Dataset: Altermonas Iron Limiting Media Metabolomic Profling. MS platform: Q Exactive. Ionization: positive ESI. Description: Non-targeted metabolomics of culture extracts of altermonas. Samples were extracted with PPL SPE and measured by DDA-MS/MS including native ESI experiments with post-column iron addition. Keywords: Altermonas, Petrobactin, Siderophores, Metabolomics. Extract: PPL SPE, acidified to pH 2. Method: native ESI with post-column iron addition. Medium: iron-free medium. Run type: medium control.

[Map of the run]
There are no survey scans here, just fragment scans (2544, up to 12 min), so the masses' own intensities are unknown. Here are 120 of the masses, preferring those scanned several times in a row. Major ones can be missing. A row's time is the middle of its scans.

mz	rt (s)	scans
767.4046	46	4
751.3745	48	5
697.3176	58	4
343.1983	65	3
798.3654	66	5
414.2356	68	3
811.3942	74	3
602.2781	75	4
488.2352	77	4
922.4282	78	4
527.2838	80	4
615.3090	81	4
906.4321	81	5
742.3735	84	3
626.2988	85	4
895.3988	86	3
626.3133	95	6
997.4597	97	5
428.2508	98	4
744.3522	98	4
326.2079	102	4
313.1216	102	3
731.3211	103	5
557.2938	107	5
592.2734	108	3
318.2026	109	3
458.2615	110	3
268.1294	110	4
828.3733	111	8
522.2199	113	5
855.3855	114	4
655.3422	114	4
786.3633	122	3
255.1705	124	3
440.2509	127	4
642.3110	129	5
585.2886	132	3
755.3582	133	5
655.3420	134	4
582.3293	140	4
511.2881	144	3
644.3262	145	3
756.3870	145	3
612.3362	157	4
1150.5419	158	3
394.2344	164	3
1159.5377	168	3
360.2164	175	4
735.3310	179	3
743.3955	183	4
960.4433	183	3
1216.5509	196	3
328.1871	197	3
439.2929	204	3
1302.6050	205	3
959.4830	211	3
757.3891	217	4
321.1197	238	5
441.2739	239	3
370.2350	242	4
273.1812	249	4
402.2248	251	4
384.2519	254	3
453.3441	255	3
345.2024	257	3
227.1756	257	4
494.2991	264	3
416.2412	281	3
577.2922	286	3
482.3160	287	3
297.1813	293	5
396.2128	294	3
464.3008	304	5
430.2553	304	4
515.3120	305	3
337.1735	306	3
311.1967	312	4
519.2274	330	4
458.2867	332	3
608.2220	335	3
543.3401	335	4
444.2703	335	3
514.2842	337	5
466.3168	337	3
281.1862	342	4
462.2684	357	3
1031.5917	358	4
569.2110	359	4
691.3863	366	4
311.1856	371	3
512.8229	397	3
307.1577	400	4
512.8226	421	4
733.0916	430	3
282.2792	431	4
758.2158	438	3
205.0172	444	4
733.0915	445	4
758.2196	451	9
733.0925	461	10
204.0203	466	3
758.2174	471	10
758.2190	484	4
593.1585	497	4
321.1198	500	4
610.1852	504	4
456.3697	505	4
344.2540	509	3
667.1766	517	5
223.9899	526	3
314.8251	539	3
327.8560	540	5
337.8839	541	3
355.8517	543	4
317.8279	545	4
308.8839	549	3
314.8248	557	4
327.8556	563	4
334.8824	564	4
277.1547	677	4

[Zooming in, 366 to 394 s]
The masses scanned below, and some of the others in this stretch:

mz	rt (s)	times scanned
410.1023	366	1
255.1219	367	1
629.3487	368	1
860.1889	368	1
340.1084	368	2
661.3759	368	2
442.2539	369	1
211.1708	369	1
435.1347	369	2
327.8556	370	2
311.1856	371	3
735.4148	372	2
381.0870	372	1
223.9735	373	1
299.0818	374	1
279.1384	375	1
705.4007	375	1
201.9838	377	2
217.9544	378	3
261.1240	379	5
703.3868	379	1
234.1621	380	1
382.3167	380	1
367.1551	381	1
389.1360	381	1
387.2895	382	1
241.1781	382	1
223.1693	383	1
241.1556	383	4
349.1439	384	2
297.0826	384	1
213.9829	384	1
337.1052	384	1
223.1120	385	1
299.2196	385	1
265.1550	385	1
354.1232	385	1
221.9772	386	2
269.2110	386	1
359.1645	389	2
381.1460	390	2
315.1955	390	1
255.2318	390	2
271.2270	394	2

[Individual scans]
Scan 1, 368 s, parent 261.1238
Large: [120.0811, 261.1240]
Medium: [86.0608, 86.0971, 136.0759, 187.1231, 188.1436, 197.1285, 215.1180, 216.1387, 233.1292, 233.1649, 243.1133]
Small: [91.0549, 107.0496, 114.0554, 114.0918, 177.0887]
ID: Composition C14H17N2O3+; not identified further. Likely class: Carboxylic acids and derivatives.
Peaks: 261.1240 C14H17N2O3+ (precursor) | 243.1133 C14H15N2O2+ loss of H2O | 233.1292 C13H17N2O2+ loss of CO | 215.1180 C13H15N2O+ loss of CH2O2 | 187.1231 C12H15N2+ loss of C2H2O3 | 136.0759 C8H10NO+ loss of C6H7NO2 | 120.0811 C8H10N+ loss of C6H7NO3 | 114.0554 C5H8NO2+ loss of C9H9NO | 107.0496 C7H7O+ loss of C7H10N2O2 | 86.0971 C5H12N+ loss of C9H5NO3 | 86.0608 C4H8NO+ loss of C10H9NO2

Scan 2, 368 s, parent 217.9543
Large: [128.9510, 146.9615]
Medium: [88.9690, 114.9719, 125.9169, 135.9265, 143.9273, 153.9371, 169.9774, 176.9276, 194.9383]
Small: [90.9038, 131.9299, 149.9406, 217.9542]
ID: Reads as inorganic or metal-containing ion.

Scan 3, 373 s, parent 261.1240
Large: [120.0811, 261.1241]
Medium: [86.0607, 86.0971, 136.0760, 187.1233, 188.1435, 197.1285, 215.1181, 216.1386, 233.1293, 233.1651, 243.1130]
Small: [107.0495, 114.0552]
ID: C14H17N2O3+; most likely C14H16N2O3 as [M+H]+. No structure assigned. Likely class: Carboxylic acids and derivatives.
Chance of each structure for C14H16N2O3 [M+H]+: 26% cyclo(Phe-4-Hyp), O=C1C(Cc2ccccc2)N=C(O)C2CC(O)CN12 | 10% cyclo(-L-Phe-D-6-Hyp), O=C1C(Cc2ccccc2)N=C(O)C2(O)CCCN12 | 4% 3S-hydroxylcyclo(S-Pro-S-Phe), O=C1NC(Cc2ccccc2)C(=O)N2C(O)CCC12 | 60% something else
Peaks: 261.1241 C14H17N2O3+ (precursor) | 243.1130 C14H15N2O2+ loss of H2O | 233.1293 C13H17N2O2+ loss of CO | 215.1181 C13H15N2O+ loss of CH2O2 | 187.1233 C12H15N2+ loss of C2H2O3 | 136.0760 C8H10NO+ loss of C6H7NO2 | 120.0811 C8H10N+ loss of C6H7NO3 | 114.0552 C5H8NO2+ loss of C9H9NO | 86.0971 C5H12N+ loss of C9H5NO3 | 86.0607 C4H8NO+ loss of C10H9NO2

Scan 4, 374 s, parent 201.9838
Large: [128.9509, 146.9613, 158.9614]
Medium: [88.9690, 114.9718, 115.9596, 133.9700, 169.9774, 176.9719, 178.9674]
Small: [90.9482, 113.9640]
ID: Reads as inorganic or metal-containing ion.

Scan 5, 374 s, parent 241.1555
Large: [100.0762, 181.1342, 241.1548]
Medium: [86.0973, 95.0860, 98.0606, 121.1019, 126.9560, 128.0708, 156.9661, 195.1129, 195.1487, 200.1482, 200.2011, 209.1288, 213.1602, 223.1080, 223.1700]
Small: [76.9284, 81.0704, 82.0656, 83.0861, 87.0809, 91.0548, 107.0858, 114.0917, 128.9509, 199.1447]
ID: Composition C12H21N2O3+; not identified further.
Peaks: 241.1548 C12H21N2O3+ (precursor) | 213.1602 C11H21N2O2+ loss of CO | 209.1288 C11H17N2O2+ loss of CH4O | 199.1447 C10H19N2O2+ loss of C2H2O | 195.1487 C11H19N2O+ loss of CH2O2 | 195.1129 C10H15N2O2+ loss of C2H6O | 181.1342 C10H17N2O+ loss of C2H4O2 | 128.0708 C6H10NO2+ loss of C6H11NO | 121.1019 C9H13+ loss of C3H8N2O3 | 114.0917 C6H12NO+ loss of C6H9NO2 | 107.0858 C8H11+ loss of C4H10N2O3 | 100.0762 C5H10NO+ loss of C7H11NO2 | 98.0606 C5H8NO+ loss of C7H13NO2 | 95.0860 C7H11+ loss of C5H10N2O3 | 91.0548 C7H7+ loss of C5H14N2O3 | 87.0809 C5H11O+ loss of C7H10N2O2 | 86.0973 C5H12N+ loss of C7H9NO3 | 83.0861 C6H11+ loss of C6H10N2O3 | 82.0656 C5H8N+ loss of C7H13NO3 | 81.0704 C6H9+ loss of C6H12N2O3

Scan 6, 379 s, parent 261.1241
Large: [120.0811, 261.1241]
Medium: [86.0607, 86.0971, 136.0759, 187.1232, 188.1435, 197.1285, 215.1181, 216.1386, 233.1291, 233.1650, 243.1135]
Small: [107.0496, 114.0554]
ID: C14H17N2O3+; most likely C14H16N2O3 as [M+H]+. No structure assigned. Likely class: Carboxylic acids and derivatives.
Chance of each structure for C14H16N2O3 [M+H]+: 26% cyclo(Phe-4-Hyp), O=C1C(Cc2ccccc2)N=C(O)C2CC(O)CN12 | 10% cyclo(-L-Phe-D-6-Hyp), O=C1C(Cc2ccccc2)N=C(O)C2(O)CCCN12 | 4% 3S-hydroxylcyclo(S-Pro-S-Phe), O=C1NC(Cc2ccccc2)C(=O)N2C(O)CCC12 | 60% something else
Peaks: 261.1241 C14H17N2O3+ (precursor) | 243.1135 C14H15N2O2+ loss of H2O | 233.1291 C13H17N2O2+ loss of CO | 215.1181 C13H15N2O+ loss of CH2O2 | 187.1232 C12H15N2+ loss of C2H2O3 | 136.0759 C8H10NO+ loss of C6H7NO2 | 120.0811 C8H10N+ loss of C6H7NO3 | 114.0554 C5H8NO2+ loss of C9H9NO | 107.0496 C7H7O+ loss of C7H10N2O2 | 86.0971 C5H12N+ loss of C9H5NO3 | 86.0607 C4H8NO+ loss of C10H9NO2

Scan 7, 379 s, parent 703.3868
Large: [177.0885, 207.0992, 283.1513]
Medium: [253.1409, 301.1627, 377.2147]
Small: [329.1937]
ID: Tentative formulas, best first: C33H60NaO14+ 0.16.

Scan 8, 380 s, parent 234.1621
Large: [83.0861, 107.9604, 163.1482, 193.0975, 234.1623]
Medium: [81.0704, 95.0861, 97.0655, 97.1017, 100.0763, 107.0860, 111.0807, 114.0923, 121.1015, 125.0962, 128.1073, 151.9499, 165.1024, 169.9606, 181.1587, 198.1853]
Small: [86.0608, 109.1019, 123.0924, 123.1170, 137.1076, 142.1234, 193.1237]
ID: Ion formula probably C12H25ClNO+.

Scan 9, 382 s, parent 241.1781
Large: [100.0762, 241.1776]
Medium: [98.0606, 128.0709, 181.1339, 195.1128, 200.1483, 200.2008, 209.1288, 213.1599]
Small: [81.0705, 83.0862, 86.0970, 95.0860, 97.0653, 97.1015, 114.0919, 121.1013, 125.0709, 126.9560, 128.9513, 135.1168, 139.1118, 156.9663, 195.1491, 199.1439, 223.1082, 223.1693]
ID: By mass alone: 121.1013 C9H13+.

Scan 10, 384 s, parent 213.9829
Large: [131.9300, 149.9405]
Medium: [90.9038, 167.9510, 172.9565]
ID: Reads as inorganic or metal-containing ion.

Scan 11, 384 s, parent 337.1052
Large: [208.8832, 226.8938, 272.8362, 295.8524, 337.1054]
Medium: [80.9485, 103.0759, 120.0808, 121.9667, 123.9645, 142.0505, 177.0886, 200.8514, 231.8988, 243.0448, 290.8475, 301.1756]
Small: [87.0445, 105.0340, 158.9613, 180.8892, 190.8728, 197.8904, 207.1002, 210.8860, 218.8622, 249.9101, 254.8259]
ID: By mass alone: 142.0505 C6H8NO3+, 120.0808 C8H10N+, 103.0759 C5H11O2+.

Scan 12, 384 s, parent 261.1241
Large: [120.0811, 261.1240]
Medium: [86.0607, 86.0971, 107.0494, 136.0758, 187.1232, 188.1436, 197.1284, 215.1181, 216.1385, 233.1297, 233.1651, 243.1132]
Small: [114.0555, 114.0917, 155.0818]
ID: C14H17N2O3+; most likely C14H16N2O3 as [M+H]+. No structure assigned. Likely class: Carboxylic acids and derivatives.
Chance of each structure for C14H16N2O3 [M+H]+: 26% cyclo(Phe-4-Hyp), O=C1C(Cc2ccccc2)N=C(O)C2CC(O)CN12 | 10% cyclo(-L-Phe-D-6-Hyp), O=C1C(Cc2ccccc2)N=C(O)C2(O)CCCN12 | 4% 3S-hydroxylcyclo(S-Pro-S-Phe), O=C1NC(Cc2ccccc2)C(=O)N2C(O)CCC12 | 60% something else
Peaks: 261.1240 C14H17N2O3+ (precursor) | 243.1132 C14H15N2O2+ loss of H2O | 233.1297 C13H17N2O2+ loss of CO | 215.1181 C13H15N2O+ loss of CH2O2 | 187.1232 C12H15N2+ loss of C2H2O3 | 136.0758 C8H10NO+ loss of C6H7NO2 | 120.0811 C8H10N+ loss of C6H7NO3 | 114.0555 C5H8NO2+ loss of C9H9NO | 107.0494 C7H7O+ loss of C7H10N2O2 | 86.0971 C5H12N+ loss of C9H5NO3 | 86.0607 C4H8NO+ loss of C10H9NO2

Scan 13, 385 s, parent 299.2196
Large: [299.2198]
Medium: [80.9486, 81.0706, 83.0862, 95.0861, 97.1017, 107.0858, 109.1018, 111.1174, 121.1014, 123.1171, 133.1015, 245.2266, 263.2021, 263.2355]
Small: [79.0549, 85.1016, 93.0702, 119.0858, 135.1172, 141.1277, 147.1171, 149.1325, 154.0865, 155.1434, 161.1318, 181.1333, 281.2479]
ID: [M+Na]+ of C15H32O4; best candidate, uncertain: 2-[2-(2-nonoxyethoxy)ethoxy]ethanol, CCCCCCCCCOCCOCCOCCO. Likely class: Organooxygen compounds. Another ion of the same compound would help confirm this.
Peaks: 299.2198 C15H32NaO4+ (precursor) | 161.1318 C12H17+ | 155.1434 C10H19O+ | 149.1325 C11H17+ | 147.1171 C11H15+ | 141.1277 C9H17O+ | 135.1172 C10H15+ | 133.1015 C10H13+ | 123.1171 C9H15+ | 121.1014 C9H13+ | 119.0858 C9H11+ | 111.1174 C8H15+ | 109.1018 C8H13+ | 107.0858 C8H11+ | 97.1017 C7H13+ | 95.0861 C7H11+ | 93.0702 C7H9+ | 85.1016 C6H13+ | 83.0862 C6H11+ | 81.0706 C6H9+ | 79.0549 C6H7+

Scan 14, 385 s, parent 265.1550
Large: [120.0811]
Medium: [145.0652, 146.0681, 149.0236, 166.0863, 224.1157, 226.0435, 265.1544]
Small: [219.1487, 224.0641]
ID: Likely Phenylalanylvaline, CC(C)C(NC(=O)C(N)Cc1ccccc1)C(=O)O or a close isomer (C14H20N2O3, [M+H]+). Likely class: Carboxylic acids and derivatives.
Chance of each structure for C14H20N2O3 [M+H]+: 38% Phenylalanylvaline, CC(C)C(NC(=O)C(N)Cc1ccccc1)C(=O)O | 62% something else
Peaks: 265.1544 C14H21N2O3+ (precursor) | 224.1157 C11H16N2O3+• | 166.0863 C9H12NO2+ loss of C5H9NO | 149.0236 C8H5O3+ loss of C6H16N2 | 145.0652 C10H9O+ loss of C4H12N2O2 | 120.0811 C8H10N+ loss of C6H11NO3

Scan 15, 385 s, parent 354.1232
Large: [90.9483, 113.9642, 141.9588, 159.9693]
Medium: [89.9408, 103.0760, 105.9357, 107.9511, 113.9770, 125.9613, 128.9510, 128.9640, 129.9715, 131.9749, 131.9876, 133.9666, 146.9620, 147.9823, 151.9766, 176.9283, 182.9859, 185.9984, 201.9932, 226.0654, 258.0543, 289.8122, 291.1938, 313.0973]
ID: By mass alone: 103.0760 C5H11O2+.

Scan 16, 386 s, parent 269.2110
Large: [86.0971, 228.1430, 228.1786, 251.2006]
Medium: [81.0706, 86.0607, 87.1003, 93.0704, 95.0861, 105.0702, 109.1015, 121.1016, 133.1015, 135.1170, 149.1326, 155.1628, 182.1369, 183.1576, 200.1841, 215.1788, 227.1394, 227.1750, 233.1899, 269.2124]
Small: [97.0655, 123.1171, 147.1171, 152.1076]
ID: Mass differences fit H2O to 251.2006. By mass alone: 149.1326 C11H17+, 135.1170 C10H15+, 121.1016 C9H13+, 109.1015 C8H13+, 95.0861 C7H11+, 93.0704 C7H9+, 81.0706 C6H9+.

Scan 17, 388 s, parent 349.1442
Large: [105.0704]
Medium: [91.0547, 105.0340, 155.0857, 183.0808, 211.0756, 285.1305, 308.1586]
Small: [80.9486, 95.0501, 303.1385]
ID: Composition C22H21O4+; not identified further.
Peaks: 211.0756 C14H11O2+ loss of C8H10O2 | 183.0808 C13H11O+ loss of C9H10O3 | 155.0857 C12H11+ loss of C10H10O4 | 105.0704 C8H9+ | 105.0340 C7H5O+ | 91.0547 C7H7+

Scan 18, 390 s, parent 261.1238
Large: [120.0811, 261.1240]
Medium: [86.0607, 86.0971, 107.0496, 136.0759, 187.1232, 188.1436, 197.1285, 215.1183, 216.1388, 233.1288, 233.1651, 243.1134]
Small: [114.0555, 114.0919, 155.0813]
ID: C14H17N2O3+; most likely C14H16N2O3 as [M+H]+. No structure assigned. Likely class: Carboxylic acids and derivatives.
Chance of each structure for C14H16N2O3 [M+H]+: 26% cyclo(Phe-4-Hyp), O=C1C(Cc2ccccc2)N=C(O)C2CC(O)CN12 | 10% cyclo(-L-Phe-D-6-Hyp), O=C1C(Cc2ccccc2)N=C(O)C2(O)CCCN12 | 4% 3S-hydroxylcyclo(S-Pro-S-Phe), O=C1NC(Cc2ccccc2)C(=O)N2C(O)CCC12 | 60% something else
Peaks: 261.1240 C14H17N2O3+ (precursor) | 243.1134 C14H15N2O2+ loss of H2O | 233.1288 C13H17N2O2+ loss of CO | 215.1183 C13H15N2O+ loss of CH2O2 | 187.1232 C12H15N2+ loss of C2H2O3 | 136.0759 C8H10NO+ loss of C6H7NO2 | 120.0811 C8H10N+ loss of C6H7NO3 | 114.0555 C5H8NO2+ loss of C9H9NO | 107.0496 C7H7O+ loss of C7H10N2O2 | 86.0971 C5H12N+ loss of C9H5NO3 | 86.0607 C4H8NO+ loss of C10H9NO2

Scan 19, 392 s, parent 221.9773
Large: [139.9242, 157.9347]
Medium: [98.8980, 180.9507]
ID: Reads as inorganic or metal-containing ion.

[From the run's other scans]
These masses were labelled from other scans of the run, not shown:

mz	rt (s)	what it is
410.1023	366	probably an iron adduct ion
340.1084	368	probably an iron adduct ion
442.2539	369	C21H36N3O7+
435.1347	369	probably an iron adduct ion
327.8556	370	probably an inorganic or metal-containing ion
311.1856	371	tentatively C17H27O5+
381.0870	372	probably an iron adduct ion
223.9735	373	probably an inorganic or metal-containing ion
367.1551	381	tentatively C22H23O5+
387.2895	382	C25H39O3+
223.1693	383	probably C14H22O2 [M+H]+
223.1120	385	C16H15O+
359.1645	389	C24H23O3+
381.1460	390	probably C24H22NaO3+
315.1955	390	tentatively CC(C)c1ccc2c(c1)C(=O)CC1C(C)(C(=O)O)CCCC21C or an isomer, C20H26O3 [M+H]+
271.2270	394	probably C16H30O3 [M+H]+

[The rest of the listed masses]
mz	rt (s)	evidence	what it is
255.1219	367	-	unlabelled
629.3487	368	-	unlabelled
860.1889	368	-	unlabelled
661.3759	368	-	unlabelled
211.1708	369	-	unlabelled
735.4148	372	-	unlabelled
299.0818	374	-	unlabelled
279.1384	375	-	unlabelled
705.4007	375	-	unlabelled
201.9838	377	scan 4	probably an inorganic or metal-containing ion
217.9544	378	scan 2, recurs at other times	probably an inorganic or metal-containing ion (perhaps background, or a peak's tail)
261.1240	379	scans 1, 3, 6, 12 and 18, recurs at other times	probably C14H16N2O3 [M+H]+ (perhaps background, or a peak's tail)
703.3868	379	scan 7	unlabelled
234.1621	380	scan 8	tentatively C12H25ClNO+
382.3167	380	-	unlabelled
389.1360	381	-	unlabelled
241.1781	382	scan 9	unlabelled
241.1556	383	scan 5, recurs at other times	C12H21N2O3+ (perhaps background, or a peak's tail)
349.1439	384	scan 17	C22H21O4+
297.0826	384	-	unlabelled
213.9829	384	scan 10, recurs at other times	probably an inorganic or metal-containing ion (perhaps background, or a peak's tail)
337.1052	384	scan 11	unlabelled
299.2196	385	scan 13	tentatively 2-[2-(2-nonoxyethoxy)ethoxy]ethanol, C15H32O4 [M+Na]+, usually a lab contaminant
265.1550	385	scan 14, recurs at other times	likely Phenylalanylvaline or an isomer, C14H20N2O3 [M+H]+ (perhaps background, or a peak's tail)
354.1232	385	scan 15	unlabelled
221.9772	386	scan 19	probably an inorganic or metal-containing ion
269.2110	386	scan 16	unlabelled
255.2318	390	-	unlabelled